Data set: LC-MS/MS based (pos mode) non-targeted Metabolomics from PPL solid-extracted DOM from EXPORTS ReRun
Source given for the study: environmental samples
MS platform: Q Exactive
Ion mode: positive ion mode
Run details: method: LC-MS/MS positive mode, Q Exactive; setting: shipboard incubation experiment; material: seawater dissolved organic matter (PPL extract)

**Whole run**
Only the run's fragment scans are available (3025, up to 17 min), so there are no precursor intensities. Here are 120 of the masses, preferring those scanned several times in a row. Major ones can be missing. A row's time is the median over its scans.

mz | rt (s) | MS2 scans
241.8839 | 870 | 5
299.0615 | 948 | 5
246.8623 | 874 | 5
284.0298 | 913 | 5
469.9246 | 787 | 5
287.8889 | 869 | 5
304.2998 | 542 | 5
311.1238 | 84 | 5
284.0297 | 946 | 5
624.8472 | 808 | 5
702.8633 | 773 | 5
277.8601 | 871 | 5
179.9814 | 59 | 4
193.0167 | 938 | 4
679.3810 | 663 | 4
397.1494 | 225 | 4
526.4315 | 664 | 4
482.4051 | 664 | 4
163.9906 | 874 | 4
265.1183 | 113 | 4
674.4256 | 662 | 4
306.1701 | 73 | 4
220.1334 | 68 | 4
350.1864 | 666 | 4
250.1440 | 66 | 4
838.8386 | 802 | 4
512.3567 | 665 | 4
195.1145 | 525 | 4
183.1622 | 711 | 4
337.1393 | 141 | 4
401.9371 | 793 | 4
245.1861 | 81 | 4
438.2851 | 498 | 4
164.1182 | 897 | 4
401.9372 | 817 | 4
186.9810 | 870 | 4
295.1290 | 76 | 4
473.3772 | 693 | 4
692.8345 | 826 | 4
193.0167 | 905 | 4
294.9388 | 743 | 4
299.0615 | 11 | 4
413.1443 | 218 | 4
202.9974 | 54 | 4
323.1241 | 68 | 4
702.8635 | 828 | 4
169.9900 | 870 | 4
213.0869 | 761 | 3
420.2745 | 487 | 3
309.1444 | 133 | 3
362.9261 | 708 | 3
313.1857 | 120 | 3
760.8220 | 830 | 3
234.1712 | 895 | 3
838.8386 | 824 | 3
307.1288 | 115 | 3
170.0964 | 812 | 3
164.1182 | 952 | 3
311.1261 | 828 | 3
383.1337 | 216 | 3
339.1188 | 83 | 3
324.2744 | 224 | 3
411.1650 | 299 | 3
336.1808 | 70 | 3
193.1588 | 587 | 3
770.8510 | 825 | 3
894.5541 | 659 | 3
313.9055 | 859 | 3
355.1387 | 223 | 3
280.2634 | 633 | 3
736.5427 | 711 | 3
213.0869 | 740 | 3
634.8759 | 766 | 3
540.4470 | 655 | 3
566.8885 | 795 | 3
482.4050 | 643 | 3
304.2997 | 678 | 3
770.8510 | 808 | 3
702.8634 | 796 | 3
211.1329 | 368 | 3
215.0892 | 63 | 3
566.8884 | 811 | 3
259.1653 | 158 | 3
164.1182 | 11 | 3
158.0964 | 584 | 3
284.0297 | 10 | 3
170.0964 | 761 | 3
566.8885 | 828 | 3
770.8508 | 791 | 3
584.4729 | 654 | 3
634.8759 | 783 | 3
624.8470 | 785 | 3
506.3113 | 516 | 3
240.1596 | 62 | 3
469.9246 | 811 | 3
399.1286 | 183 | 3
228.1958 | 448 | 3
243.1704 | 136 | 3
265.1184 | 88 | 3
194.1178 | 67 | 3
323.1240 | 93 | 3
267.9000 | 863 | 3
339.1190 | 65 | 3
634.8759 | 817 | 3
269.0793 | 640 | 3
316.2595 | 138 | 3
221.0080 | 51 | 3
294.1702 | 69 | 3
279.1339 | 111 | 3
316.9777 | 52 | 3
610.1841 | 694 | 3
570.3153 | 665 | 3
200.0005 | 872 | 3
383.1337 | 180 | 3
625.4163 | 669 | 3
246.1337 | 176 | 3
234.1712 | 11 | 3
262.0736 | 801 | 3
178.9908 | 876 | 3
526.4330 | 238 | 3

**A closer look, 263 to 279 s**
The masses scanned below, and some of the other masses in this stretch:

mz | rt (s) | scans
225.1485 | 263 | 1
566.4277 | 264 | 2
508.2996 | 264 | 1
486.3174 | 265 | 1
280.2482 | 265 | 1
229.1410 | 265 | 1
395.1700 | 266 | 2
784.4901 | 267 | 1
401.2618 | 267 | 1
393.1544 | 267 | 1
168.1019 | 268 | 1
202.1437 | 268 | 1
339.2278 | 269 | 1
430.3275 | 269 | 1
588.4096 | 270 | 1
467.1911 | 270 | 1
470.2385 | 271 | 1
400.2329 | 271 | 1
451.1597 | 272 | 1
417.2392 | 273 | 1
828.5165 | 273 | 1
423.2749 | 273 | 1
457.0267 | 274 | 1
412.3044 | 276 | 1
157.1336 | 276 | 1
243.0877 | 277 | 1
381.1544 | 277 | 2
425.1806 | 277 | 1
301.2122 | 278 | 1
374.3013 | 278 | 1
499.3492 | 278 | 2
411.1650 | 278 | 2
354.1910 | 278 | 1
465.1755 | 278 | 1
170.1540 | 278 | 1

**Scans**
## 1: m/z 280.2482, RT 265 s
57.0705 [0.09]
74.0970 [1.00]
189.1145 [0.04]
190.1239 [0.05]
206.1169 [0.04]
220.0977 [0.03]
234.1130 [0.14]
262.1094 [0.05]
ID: Ion formula probably C14H34NO4+. Another ion of the same compound would help confirm this.
Peak assignments:
- 57.0705 = C4H9+
- 74.0970 = C4H12N+

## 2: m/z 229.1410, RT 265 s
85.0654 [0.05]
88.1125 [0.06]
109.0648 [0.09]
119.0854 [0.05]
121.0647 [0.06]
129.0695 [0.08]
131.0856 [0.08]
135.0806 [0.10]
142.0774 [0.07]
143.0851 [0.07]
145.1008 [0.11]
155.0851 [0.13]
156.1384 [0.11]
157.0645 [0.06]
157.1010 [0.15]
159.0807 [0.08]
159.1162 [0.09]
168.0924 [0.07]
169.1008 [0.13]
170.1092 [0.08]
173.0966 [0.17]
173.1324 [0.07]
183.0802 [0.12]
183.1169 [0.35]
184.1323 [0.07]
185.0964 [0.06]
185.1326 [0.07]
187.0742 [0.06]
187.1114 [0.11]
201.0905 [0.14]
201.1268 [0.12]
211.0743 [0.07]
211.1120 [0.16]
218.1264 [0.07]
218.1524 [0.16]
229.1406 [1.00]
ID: The ion is C10H22NaO4+. Another ion of the same compound would help confirm this. Much of the strong signal is not assigned to this ion.

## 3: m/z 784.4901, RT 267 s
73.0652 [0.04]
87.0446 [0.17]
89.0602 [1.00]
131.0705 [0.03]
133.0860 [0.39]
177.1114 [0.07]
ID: [M+NH4]+ of C34H70O18, probably HO-PEG17-OH, OCCOCCOCCOCCOCCOCCOCCOCCOCCOCCOCCOCCOCCOCCOCCOCCOCCO. Likely class: Organooxygen compounds.
Peak assignments:
- 87.0446 = C4H7O2+
- 89.0602 = C4H9O2+ (piece *CCOCCO)
- 133.0860 = C6H13O3+ (piece *CCOCCOCCO)
Candidates for C34H70O18 [M+NH4]+, with the chance of each:
- HO-PEG17-OH, OCCOCCOCCOCCOCCOCCOCCOCCOCCOCCOCCOCCOCCOCCOCCOCCOCCO, p=87%
- not listed, p=13%

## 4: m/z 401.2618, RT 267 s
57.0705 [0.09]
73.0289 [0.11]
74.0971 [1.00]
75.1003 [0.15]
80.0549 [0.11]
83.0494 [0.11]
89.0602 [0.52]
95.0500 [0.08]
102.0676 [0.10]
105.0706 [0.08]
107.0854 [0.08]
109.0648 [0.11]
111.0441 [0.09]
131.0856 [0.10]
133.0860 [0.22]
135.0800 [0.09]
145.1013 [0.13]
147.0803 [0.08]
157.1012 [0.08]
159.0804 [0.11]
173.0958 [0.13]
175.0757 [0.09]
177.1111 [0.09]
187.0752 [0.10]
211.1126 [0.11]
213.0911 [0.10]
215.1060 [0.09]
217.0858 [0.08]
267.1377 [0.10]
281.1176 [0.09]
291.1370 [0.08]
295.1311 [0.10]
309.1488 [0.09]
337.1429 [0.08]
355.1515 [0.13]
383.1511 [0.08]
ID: Fragments with one fitting formula: 159.0804 C11H11O+, 157.1012 C12H13+, 145.1013 C11H13+, 133.0860 C6H13O3+, 131.0856 C10H11+, 111.0441 C6H7O2+, 109.0648 C7H9O+, 107.0854 C8H11+, 105.0706 C8H9+, 89.0602 C4H9O2+, 83.0494 C5H7O+, 74.0971 C4H12N+, 73.0289 C3H5O2+, 57.0705 C4H9+. Commonly read as 133.0860 (polyethylene glycol unit), 89.0602 (polyethylene glycol unit), though other structures fit.

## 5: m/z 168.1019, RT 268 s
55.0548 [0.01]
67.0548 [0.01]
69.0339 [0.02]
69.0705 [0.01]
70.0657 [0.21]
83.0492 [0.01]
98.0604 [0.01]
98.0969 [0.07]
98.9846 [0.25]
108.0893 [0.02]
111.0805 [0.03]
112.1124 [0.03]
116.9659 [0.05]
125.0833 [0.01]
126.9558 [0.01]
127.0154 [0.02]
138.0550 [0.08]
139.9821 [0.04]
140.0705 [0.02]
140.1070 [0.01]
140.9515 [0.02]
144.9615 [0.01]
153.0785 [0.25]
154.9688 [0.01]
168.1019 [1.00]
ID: The ion is C9H14NO2+.
Peak assignments:
- 55.0548 = C4H7+
- 69.0339 = C4H5O+
- 69.0705 = C5H9+
- 70.0657 = C4H8N+
- 83.0492 = C5H7O+
- 98.0604 = C5H8NO+
- 98.0969 = C6H12N+
- 111.0805 = C7H11O+
- 112.1124 = C7H14N+
- 138.0550 = C7H8NO2+
- 140.0705 = C7H10NO2+
- 140.1070 = C8H14NO+
- 153.0785 = C8H11NO2+•
- 168.1019 = C9H14NO2+ (precursor)

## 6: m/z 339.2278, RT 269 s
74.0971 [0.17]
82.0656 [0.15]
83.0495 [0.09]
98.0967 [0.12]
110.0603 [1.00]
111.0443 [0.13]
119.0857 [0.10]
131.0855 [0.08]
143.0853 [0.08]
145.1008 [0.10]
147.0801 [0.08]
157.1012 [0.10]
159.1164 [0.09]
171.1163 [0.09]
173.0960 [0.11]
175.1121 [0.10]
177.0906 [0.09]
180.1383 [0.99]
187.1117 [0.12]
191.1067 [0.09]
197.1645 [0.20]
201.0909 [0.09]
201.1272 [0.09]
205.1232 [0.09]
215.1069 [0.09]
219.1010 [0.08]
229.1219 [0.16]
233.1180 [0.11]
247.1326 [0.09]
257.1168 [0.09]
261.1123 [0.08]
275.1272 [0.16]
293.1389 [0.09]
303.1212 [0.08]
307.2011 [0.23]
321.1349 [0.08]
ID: Ion C18H31N2O4+, likely [M+H]+ of C18H30N2O4; structure open.
Peak assignments:
- 74.0971 = C4H12N+
- 82.0656 = C5H8N+
- 83.0495 = C5H7O+
- 98.0967 = C6H12N+
- 110.0603 = C6H8NO+
- 111.0443 = C6H7O2+
- 119.0857 = C9H11+
- 131.0855 = C10H11+
- 143.0853 = C11H11+
- 145.1008 = C11H13+
- 147.0801 = C10H11O+
- 157.1012 = C12H13+
- 159.1164 = C12H15+
- 171.1163 = C13H15+
- 173.0960 = C12H13O+
- 175.1121 = C12H15O+
- 177.0906 = C11H13O2+
- 180.1383 = C11H18NO+
- 191.1067 = C12H15O2+
- 197.1645 = C11H21N2O+
- 205.1232 = C13H17O2+
- 247.1326 = C15H19O3+

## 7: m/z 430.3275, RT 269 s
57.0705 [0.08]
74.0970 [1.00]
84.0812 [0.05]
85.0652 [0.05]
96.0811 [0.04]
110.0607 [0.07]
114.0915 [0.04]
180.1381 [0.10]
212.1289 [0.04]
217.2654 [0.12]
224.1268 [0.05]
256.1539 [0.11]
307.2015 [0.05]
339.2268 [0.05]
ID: Formula candidates: C22H44N3O5+, score 0.26. Fragments with one fitting formula: 110.0607 C6H8NO+, 85.0652 C5H9O+, 74.0970 C4H12N+, 57.0705 C4H9+.

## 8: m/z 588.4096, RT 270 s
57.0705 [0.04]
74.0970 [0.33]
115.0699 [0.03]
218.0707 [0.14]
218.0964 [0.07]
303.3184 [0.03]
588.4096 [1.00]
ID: Ion C30H55N5NaO5+, likely [M+Na]+ of C30H55N5O5; structure open. Another ion of the same compound would help confirm this.
Peak assignments:
- 57.0705 = C4H9+
- 74.0970 = C4H12N+
- 218.0964 = C16H12N+
- 588.4096 = C30H55N5NaO5+ (precursor)

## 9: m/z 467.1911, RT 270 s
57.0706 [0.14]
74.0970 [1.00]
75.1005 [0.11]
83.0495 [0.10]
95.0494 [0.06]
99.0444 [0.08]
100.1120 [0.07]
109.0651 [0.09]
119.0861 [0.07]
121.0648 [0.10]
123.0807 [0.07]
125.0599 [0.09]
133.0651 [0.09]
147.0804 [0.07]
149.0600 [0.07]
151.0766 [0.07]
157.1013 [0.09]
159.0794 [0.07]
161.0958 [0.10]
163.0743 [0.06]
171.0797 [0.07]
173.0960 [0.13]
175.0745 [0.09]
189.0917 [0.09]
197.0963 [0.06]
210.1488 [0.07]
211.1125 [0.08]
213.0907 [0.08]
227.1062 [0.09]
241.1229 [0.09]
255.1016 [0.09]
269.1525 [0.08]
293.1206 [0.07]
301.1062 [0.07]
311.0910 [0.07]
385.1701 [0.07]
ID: Ion formula probably C23H31O10+. Much of the strong signal is not assigned to this ion.

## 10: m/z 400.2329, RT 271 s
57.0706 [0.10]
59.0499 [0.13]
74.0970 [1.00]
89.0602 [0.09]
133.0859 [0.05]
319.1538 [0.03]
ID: Ion formula probably C20H34NO7+. This scan alone may not settle the call.
Peak assignments:
- 57.0706 = C4H9+
- 59.0499 = C3H7O+
- 89.0602 = C4H9O2+
- 133.0859 = C6H13O3+

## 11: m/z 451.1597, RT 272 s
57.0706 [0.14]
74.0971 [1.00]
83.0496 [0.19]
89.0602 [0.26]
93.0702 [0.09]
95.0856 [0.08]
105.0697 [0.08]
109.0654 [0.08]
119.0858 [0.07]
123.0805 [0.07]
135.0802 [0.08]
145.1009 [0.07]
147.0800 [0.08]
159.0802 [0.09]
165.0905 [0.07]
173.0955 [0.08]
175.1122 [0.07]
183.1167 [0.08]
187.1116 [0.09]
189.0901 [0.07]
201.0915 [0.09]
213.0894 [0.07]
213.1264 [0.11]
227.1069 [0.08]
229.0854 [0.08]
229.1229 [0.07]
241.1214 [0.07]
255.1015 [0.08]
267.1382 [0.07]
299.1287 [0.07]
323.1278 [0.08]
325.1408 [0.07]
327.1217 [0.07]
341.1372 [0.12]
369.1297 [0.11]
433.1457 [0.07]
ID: Ion formula probably C22H27O10+.

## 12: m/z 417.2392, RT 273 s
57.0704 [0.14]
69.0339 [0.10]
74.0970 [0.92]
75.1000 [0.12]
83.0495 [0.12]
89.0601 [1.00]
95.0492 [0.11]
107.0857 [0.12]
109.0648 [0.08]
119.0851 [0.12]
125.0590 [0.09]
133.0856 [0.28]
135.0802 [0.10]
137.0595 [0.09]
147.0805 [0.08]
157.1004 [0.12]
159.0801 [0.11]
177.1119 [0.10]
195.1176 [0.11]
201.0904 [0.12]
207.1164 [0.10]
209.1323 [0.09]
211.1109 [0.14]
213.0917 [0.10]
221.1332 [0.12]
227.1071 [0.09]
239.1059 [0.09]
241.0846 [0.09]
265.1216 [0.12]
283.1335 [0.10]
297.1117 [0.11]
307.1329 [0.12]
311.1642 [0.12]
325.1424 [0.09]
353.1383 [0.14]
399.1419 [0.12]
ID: Fragments with one fitting formula: 147.0805 C10H11O+, 109.0648 C7H9O+, 107.0857 C8H11+, 95.0492 C6H7O+, 89.0601 C4H9O2+, 83.0495 C5H7O+, 74.0970 C4H12N+, 69.0339 C4H5O+, 57.0704 C4H9+. Commonly read as 89.0601 (polyethylene glycol unit), though other structures fit.

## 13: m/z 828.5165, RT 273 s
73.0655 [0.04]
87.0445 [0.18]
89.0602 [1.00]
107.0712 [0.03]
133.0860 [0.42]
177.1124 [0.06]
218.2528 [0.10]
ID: [M+NH4]+ of C36H74O19; best candidate, uncertain: OCCOCCOCCOCCOCCOCCOCCOCCOCCOCCOCCOCCOCCOCCOCCOCCOCCOCCO. Likely class: Organooxygen compounds.
Peak assignments:
- 73.0655 = C4H9O+
- 87.0445 = C4H7O2+
- 89.0602 = C4H9O2+
- 133.0860 = C6H13O3+
- 177.1124 = C8H17O4+
Candidates for C36H74O19 [M+NH4]+, with the chance of each:
- OCCOCCOCCOCCOCCOCCOCCOCCOCCOCCOCCOCCOCCOCCOCCOCCOCCOCCO, p=69%
- not listed, p=31%

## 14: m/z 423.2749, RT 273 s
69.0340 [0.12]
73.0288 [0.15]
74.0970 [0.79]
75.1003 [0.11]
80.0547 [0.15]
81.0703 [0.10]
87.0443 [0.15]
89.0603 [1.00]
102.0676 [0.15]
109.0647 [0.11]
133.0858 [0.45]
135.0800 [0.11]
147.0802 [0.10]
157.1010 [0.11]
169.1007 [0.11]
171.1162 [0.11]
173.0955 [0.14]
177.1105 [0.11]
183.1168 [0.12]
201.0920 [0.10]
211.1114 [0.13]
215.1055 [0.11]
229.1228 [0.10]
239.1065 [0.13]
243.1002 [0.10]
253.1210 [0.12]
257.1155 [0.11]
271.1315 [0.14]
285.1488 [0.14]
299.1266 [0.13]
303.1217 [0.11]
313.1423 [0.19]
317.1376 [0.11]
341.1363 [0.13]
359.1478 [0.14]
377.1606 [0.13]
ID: Fragments with one fitting formula: 133.0858 C6H13O3+, 109.0647 C7H9O+, 89.0603 C4H9O2+, 87.0443 C4H7O2+, 81.0703 C6H9+, 74.0970 C4H12N+, 73.0288 C3H5O2+, 69.0340 C4H5O+. Commonly read as 133.0858 (polyethylene glycol unit), 89.0603 (polyethylene glycol unit), though other structures fit.

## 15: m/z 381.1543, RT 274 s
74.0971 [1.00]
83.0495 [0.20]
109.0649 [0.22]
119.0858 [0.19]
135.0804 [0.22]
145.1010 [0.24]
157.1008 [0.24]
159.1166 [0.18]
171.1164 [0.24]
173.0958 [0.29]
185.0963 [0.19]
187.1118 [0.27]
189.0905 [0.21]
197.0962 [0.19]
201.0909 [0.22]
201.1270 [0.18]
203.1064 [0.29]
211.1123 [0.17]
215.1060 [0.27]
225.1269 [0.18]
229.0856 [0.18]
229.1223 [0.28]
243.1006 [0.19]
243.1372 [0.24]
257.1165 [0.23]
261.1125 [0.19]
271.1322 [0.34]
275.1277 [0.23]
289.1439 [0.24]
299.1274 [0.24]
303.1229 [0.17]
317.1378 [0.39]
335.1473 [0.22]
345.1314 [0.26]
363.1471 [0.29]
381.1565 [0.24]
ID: Ion C19H25O8+, likely [M+H]+ of C19H24O8; structure open.
Peak assignments:
- 83.0495 = C5H7O+
- 109.0649 = C7H9O+
- 119.0858 = C9H11+
- 135.0804 = C9H11O+
- 145.1010 = C11H13+
- 157.1008 = C12H13+
- 159.1166 = C12H15+
- 171.1164 = C13H15+
- 173.0958 = C12H13O+
- 185.0963 = C13H13O+
- 187.1118 = C13H15O+
- 189.0905 = C12H13O2+
- 197.0962 = C14H13O+
- 201.0909 = C13H13O2+
- 201.1270 = C14H17O+
- 203.1064 = C13H15O2+
- 211.1123 = C15H15O+
- 229.0856 = C14H13O3+
- 229.1223 = C15H17O2+
- 261.1125 = C15H17O4+
- 275.1277 = C16H19O4+
- 289.1439 = C17H21O4+
- 303.1229 = C17H19O5+
- 381.1565 = C19H25O8+ (precursor)

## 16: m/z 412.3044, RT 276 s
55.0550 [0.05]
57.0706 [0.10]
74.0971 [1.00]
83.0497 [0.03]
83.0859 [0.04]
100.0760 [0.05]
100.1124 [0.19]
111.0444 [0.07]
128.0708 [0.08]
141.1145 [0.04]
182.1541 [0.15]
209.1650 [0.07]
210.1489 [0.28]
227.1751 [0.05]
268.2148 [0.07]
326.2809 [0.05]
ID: Fragments with one fitting formula: 128.0708 C6H10NO2+, 111.0444 C6H7O2+, 100.1124 C6H14N+, 100.0760 C5H10NO+, 74.0971 C4H12N+.

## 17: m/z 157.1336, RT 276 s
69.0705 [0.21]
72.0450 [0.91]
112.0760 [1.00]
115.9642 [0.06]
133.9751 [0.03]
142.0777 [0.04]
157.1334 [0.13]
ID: Ion C8H17N2O+, likely [M+H]+ of C8H16N2O; structure open.
Peak assignments:
- 69.0705 = C5H9+
- 72.0450 = C3H6NO+
- 112.0760 = C6H10NO+
- 157.1334 = C8H17N2O+ (precursor)
Candidates for C8H16N2O [M+H]+, with the chance of each:
- N,N-dimethylpiperidine-1-carboxamide, CN(C)C(=O)N1CCCCC1, p=43%
- not listed, p=57%

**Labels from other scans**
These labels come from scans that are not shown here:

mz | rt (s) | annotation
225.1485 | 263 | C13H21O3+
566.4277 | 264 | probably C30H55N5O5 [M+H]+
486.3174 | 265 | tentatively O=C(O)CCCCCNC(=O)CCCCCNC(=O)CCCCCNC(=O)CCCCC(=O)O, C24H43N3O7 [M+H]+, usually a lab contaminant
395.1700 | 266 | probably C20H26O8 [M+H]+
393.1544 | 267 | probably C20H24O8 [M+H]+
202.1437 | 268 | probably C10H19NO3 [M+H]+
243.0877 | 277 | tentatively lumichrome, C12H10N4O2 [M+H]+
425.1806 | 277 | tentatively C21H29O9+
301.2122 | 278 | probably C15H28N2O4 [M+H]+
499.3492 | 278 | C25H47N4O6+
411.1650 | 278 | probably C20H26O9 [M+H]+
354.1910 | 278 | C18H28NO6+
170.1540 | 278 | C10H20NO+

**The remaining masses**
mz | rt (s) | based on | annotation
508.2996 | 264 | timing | probably [M+Na]+ of the molecule that gives 486.3174 (C24H43N3O7), usually a lab contaminant
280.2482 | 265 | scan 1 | tentatively C14H34NO4+
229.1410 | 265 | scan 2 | probably C10H22NaO4+ (the spectrum may be mixed)
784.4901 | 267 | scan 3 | likely HO-PEG17-OH, C34H70O18 [M+NH4]+, usually a lab contaminant
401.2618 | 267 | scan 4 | unassigned
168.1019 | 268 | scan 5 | C9H14NO2+
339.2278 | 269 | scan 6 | probably C18H30N2O4 [M+H]+
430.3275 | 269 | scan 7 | unassigned
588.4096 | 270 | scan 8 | probably C30H55N5O5 [M+Na]+
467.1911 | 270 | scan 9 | tentatively C23H31O10+ (the spectrum may be mixed)
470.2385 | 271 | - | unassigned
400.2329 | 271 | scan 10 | tentatively C20H34NO7+
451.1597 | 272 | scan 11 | tentatively C22H27O10+
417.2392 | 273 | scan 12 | unassigned
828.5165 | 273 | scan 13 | tentatively OCCOCCOCCOCCOCCOCCOCCOCCOCCOCCOCCOCCOCCOCCOCCOCCOCCOCCO, C36H74O19 [M+NH4]+, usually a lab contaminant
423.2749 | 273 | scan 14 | unassigned
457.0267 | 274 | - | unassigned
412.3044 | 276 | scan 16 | unassigned
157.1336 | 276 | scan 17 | probably C8H16N2O [M+H]+
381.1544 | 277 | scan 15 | probably C19H24O8 [M+H]+
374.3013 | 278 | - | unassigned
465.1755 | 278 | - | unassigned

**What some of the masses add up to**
- At 265 s, 2 masses probably come from one molecule, tentatively O=C(O)CCCCCNC(=O)CCCCCNC(=O)CCCCCNC(=O)CCCCC(=O)O (C24H43N3O7), usually a lab contaminant: 486.3174 [M+H]+ and 508.2996 [M+Na]+.